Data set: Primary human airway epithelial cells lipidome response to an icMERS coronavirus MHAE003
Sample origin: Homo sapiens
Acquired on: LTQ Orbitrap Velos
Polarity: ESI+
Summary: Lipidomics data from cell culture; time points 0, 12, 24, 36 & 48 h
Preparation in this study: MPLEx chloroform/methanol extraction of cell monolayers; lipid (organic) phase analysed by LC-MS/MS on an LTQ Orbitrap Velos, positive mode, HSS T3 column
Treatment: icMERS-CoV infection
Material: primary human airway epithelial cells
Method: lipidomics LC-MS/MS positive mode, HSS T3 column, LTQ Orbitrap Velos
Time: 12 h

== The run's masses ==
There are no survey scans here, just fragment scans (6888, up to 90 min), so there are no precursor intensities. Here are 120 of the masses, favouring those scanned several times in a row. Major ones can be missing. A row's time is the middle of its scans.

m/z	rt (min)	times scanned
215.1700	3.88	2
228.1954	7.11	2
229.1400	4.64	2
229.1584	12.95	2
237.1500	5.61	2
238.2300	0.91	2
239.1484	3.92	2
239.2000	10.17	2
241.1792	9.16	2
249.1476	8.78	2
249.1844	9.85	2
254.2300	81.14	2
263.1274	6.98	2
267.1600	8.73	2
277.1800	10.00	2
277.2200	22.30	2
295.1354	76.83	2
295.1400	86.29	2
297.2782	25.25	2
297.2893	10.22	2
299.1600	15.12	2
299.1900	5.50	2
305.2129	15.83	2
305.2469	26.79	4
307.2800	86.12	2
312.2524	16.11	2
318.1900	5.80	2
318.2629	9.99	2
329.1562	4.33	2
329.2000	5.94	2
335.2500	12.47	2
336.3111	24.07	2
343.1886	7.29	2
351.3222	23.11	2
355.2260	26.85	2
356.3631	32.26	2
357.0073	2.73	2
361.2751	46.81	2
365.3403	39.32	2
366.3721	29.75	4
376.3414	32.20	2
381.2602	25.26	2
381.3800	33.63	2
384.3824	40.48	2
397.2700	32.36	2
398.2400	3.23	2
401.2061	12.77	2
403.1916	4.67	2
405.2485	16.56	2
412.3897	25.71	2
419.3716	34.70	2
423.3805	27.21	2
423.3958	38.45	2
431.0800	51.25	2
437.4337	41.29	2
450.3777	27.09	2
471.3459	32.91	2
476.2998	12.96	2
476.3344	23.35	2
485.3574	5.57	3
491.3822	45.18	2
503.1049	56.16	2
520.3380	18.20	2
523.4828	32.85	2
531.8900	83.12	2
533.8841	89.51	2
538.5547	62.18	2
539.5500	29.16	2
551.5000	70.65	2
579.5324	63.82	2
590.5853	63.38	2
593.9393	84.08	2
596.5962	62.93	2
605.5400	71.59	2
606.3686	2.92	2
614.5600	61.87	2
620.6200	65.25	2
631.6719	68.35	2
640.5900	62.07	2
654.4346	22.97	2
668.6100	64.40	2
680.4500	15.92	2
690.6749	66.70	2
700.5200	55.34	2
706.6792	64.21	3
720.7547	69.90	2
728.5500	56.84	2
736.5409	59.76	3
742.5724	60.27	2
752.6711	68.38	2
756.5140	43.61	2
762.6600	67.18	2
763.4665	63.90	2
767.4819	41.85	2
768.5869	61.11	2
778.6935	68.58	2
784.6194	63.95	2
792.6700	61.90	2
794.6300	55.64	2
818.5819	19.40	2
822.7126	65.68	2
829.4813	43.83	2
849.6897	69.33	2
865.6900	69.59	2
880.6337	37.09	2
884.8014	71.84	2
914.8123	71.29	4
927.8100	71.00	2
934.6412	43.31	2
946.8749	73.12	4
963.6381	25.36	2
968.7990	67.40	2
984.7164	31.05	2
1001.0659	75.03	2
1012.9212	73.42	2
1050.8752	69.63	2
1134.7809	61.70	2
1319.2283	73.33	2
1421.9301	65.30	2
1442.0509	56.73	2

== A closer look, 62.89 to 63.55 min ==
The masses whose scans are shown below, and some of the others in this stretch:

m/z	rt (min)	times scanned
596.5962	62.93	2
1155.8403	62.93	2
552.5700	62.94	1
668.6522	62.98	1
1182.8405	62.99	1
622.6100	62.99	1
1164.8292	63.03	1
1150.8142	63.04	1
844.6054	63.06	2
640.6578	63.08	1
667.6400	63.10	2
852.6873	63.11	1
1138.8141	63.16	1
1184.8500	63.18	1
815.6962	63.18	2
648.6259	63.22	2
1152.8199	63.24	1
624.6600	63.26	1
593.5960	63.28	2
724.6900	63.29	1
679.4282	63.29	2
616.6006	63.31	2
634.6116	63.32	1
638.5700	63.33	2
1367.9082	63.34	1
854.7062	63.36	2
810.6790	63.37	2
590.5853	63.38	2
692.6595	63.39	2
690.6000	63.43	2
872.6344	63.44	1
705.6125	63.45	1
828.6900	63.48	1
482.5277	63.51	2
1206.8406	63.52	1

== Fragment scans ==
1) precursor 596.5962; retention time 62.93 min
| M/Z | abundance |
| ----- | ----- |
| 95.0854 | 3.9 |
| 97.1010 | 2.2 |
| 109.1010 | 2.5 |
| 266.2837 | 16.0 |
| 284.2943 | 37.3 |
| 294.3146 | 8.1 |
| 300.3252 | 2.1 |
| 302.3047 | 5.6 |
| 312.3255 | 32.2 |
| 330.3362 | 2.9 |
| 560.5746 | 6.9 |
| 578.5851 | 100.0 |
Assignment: Cer 38:0;O2, C38H77NO3, [M+H]+ (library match).
Peak formulas, by exact mass: 95.0854 C7H11+; 97.1010 C7H13+; 109.1010 C8H13+; 266.2837 C18H36N+; 284.2943 C18H38NO+; 294.3146 C20H40N+; 302.3047 C18H40NO2+; 312.3255 C20H42NO+; 330.3362 C20H44NO2+; 560.5746 C38H74NO+ (loss of 2 H2O); 578.5851 C38H76NO2+ (loss of H2O)

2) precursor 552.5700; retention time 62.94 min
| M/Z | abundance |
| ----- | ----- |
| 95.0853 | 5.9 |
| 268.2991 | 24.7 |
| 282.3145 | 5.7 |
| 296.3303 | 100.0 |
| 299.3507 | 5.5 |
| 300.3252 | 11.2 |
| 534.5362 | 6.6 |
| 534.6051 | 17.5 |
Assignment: Tentative composition C36H74NO2+. This scan alone may not settle the call. Confidence 0.73.
Peak formulas, by exact mass: 95.0853 C7H11+; 268.2991 C18H38N+; 282.3145 C19H40N+; 296.3303 C20H42N+; 300.3252 C19H42NO+

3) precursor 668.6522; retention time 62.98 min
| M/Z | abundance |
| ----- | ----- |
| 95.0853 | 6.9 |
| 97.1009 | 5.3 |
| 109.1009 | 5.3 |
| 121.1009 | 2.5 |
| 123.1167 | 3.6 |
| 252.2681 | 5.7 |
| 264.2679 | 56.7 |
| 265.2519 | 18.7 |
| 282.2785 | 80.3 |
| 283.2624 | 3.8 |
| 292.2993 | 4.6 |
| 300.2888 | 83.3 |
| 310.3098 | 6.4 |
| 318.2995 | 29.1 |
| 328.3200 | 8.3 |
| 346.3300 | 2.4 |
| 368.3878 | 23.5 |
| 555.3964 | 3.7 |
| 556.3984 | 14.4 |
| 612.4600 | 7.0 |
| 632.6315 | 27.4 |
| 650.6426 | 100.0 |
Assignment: Likely formula C42H85NO4 ([M+H]+, ion C42H86NO4+). Confidence 0.99.
Peak formulas, by exact mass: 95.0853 C7H11+; 97.1009 C7H13+; 109.1009 C8H13+; 252.2681 C17H34N+; 264.2679 C18H34N+; 265.2519 C18H33O+; 282.2785 C18H36NO+; 292.2993 C20H38N+; 300.2888 C18H38NO2+; 310.3098 C20H40NO+; 318.2995 C18H40NO3+; 328.3200 C20H42NO2+; 368.3878 C24H50NO+; 632.6315 C42H82NO2+ (loss of 2 H2O); 650.6426 C42H84NO3+ (loss of H2O)

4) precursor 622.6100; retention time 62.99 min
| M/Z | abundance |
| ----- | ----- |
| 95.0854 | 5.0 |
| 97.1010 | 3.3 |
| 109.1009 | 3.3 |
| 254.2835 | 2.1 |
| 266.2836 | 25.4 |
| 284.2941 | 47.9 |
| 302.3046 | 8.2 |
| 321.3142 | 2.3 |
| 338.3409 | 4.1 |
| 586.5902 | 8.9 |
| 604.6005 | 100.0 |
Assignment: Likely formula C40H79NO3 ([M+H]+, ion C40H80NO3+). Confidence 0.98.
Peak formulas, by exact mass: 95.0854 C7H11+; 266.2836 C18H36N+; 284.2941 C18H38NO+; 302.3046 C18H40NO2+; 338.3409 C22H44NO+; 586.5902 C40H76NO+ (loss of 2 H2O); 604.6005 C40H78NO2+ (loss of H2O)

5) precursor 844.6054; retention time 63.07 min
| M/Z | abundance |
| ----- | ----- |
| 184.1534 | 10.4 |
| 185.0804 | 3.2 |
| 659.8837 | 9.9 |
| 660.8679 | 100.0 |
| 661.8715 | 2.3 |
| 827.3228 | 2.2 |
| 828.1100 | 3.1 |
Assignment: The ion is C46H87NO10P+. This scan alone may not settle the call. Much of the strong signal is not assigned to this ion.

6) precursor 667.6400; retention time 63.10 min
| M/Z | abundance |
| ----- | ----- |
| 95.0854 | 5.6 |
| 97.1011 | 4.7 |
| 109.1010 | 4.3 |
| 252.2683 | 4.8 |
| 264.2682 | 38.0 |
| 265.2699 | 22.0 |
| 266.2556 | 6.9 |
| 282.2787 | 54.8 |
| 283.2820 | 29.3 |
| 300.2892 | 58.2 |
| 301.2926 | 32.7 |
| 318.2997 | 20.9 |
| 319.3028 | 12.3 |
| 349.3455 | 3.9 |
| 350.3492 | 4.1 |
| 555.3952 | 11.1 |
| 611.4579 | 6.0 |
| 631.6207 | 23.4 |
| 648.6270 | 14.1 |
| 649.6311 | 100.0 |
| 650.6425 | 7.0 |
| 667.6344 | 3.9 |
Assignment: Likely the lipid Cer 42:1;O3 (C42H83NO4, [M+H]+). The selected precursor is its M+1 isotope peak. Confidence 0.73.

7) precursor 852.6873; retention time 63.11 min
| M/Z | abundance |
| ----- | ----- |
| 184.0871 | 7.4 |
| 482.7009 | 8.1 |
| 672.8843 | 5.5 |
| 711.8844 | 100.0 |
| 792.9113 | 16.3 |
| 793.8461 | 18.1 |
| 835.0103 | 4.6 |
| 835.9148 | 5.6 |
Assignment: Tentative composition C50H95NO7P+. This scan alone may not settle the call.

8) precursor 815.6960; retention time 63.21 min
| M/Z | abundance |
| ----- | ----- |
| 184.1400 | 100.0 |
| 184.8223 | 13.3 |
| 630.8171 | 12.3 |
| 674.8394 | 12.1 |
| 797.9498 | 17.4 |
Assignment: Tentative composition C47H96N2O6P+. This scan alone may not settle the call. Much of the strong signal is not assigned to this ion.

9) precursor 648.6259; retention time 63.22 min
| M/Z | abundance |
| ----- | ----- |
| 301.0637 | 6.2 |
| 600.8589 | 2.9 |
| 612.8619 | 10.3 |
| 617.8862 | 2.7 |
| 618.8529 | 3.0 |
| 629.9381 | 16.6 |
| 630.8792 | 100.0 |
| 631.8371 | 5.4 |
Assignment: Likely inorganic or metal-containing ion. Confidence 0.80.

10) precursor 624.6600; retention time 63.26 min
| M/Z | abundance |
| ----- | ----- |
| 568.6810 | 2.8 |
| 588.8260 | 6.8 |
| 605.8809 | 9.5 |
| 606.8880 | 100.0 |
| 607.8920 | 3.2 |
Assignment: Tentative composition C41H86NO2+. This scan alone may not settle the call.

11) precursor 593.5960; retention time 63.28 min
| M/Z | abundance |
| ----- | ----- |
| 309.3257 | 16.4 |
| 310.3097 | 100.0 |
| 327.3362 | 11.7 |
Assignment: Likely CCCCCCCCCCCCCCCCCC(=O)NCCNC(=O)CCCCCCCCCCCCCCCCC or a close isomer (C38H76N2O2, [M+H]+). Confidence 0.75. Likely class: Fatty Acyls.
Peak formulas, by exact mass: 309.3257 C20H41N2+; 310.3097 C20H40NO+; 327.3362 C20H43N2O+

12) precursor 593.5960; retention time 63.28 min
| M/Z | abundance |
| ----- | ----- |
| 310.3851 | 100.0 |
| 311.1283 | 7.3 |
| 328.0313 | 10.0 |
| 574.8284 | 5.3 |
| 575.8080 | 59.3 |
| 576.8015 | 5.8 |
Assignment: The ion is C38H77N2O2+. This scan alone may not settle the call. Much of the strong signal is not assigned to this ion.

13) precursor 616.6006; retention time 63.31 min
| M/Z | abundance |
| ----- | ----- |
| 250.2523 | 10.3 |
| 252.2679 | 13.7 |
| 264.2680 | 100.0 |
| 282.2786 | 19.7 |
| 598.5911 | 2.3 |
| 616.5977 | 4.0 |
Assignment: Cer 18:1;O2/23:1, C41H79NO3, [M+H-H2O]+; ceramide by its class-specific fragments.
Peak formulas, by exact mass: 250.2523 C17H32N+; 252.2679 C17H34N+; 264.2680 C18H34N+; 282.2786 C18H36NO+; 616.5977 C41H78NO2+ (precursor)

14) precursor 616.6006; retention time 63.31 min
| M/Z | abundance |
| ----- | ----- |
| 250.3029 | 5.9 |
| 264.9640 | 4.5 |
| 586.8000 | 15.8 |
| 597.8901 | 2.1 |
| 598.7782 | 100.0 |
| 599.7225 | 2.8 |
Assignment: The ion is C41H78NO2+. This scan alone may not settle the call. Much of the strong signal is not assigned to this ion.

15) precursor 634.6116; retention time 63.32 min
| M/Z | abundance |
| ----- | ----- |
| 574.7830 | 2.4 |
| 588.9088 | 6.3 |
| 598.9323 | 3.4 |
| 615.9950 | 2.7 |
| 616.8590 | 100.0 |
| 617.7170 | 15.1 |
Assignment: The ion is C41H80NO3+. This scan alone may not settle the call. Much of the strong signal is not assigned to this ion.

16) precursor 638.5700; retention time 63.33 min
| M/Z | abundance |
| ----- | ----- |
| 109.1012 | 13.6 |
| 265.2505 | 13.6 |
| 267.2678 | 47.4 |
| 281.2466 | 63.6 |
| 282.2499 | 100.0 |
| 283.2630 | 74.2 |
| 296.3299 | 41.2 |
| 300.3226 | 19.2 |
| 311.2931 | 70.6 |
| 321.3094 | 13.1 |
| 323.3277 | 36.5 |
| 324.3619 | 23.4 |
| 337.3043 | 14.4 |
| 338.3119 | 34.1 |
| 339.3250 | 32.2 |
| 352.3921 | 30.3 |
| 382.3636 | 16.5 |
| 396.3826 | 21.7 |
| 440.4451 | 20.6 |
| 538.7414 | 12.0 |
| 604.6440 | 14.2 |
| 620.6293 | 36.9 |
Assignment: Tentative composition C39H76NO5+. Confidence 0.61.
Peak formulas, by exact mass: 109.1012 C8H13+; 265.2505 C18H33O+; 267.2678 C18H35O+; 281.2466 C18H33O2+; 283.2630 C18H35O2+; 296.3299 C20H42N+; 311.2931 C20H39O2+; 324.3619 C22H46N+; 339.3250 C22H43O2+; 352.3921 C24H50N+; 396.3826 C25H50NO2+; 440.4451 C28H58NO2+

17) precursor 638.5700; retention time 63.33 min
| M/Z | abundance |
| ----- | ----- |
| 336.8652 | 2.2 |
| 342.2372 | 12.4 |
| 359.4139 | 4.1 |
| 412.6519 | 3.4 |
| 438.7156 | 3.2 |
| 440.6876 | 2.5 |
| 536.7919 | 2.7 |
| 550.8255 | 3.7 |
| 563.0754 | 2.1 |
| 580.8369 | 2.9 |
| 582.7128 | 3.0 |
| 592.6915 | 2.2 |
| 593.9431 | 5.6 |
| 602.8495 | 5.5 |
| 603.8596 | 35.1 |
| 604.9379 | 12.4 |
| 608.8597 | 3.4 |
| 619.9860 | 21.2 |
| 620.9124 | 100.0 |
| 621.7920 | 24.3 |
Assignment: Tentative composition C39H76NO5+. This scan alone may not settle the call.

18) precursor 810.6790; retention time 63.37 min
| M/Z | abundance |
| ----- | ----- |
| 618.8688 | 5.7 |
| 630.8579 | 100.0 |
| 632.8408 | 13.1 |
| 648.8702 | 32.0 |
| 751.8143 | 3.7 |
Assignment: The ion is C48H92NO8+. This scan alone may not settle the call. Much of the strong signal is not assigned to this ion.

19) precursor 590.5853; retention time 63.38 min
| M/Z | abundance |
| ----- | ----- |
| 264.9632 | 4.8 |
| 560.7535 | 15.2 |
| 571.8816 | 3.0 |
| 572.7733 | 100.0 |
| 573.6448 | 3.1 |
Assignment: The ion is C39H76NO2+. This scan alone may not settle the call. Much of the strong signal is not assigned to this ion.

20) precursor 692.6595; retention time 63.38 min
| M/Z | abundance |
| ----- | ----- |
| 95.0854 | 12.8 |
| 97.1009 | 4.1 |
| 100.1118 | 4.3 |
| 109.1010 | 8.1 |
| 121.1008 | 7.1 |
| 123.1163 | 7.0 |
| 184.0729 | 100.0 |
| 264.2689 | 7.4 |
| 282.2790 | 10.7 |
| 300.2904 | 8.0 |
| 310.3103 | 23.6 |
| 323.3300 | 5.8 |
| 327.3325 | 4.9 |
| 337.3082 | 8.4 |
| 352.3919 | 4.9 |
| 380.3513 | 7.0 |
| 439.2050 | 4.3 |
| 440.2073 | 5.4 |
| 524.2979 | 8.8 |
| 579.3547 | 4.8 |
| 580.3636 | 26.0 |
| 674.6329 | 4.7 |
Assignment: Likely inorganic or metal-containing ion. This scan alone may not settle the call. Confidence 0.78.

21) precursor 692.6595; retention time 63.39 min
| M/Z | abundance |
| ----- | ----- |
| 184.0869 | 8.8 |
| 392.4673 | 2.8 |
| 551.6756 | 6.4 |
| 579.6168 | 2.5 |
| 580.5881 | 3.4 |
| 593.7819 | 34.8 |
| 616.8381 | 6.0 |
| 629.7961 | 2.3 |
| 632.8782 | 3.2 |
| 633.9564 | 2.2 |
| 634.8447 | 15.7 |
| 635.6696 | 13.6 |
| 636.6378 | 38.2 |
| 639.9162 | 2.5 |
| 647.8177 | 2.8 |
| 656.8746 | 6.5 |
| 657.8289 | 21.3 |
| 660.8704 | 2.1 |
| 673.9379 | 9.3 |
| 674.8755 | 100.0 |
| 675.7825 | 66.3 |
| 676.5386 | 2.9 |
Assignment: Likely inorganic or metal-containing ion. Confidence 0.80.

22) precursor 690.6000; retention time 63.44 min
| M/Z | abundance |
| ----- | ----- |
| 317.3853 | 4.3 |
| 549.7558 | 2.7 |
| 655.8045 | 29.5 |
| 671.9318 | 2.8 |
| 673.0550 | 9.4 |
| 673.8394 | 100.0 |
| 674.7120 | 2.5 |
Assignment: The ion is C43H80NO5+. This scan alone may not settle the call. Much of the strong signal is not assigned to this ion.

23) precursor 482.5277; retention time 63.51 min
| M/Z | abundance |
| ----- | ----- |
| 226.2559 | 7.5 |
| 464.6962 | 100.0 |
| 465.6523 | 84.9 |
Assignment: Likely inorganic or metal-containing ion. Confidence 0.80.

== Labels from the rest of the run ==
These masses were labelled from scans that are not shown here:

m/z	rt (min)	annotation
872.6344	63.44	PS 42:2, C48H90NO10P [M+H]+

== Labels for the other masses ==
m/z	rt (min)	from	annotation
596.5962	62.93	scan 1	putatively Cer 38:0;O2, C38H77NO3 [M+H]+
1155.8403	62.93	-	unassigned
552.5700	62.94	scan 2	tentatively C36H74NO2+
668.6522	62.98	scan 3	probably C42H85NO4 [M+H]+
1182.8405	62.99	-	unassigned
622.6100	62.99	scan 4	probably C40H79NO3 [M+H]+
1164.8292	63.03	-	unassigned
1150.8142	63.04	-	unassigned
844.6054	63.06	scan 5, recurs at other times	probably C46H87NO10P+ (the spectrum may be mixed) (perhaps background, or a peak's tail)
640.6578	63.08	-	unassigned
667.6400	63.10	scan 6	perhaps an isotope peak of C42H84NO4+
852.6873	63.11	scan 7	tentatively C50H95NO7P+
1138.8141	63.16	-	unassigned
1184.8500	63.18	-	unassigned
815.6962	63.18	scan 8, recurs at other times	tentatively C47H96N2O6P+ (the spectrum may be mixed) (perhaps background, or a peak's tail)
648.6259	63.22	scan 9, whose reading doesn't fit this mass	unassigned
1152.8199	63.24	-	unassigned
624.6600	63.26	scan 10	tentatively C41H86NO2+
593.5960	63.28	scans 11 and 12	likely CCCCCCCCCCCCCCCCCC(=O)NCCNC(=O)CCCCCCCCCCCCCCCCC or an isomer, C38H76N2O2 [M+H]+, usually a lab contaminant
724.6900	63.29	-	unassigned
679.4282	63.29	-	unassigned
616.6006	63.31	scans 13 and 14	Cer 18:1;O2/23:1, C41H79NO3 [M+H-H2O]+
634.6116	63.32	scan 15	probably C41H80NO3+ (the spectrum may be mixed)
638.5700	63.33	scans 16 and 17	tentatively C39H76NO5+
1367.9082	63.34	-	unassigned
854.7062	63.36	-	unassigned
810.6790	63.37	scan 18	probably C48H92NO8+ (the spectrum may be mixed)
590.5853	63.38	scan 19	probably C39H76NO2+ (the spectrum may be mixed)
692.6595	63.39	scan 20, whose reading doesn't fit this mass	unassigned
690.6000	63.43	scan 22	probably C43H80NO5+ (the spectrum may be mixed)
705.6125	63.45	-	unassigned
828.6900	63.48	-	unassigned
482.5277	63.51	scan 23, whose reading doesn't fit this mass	unassigned
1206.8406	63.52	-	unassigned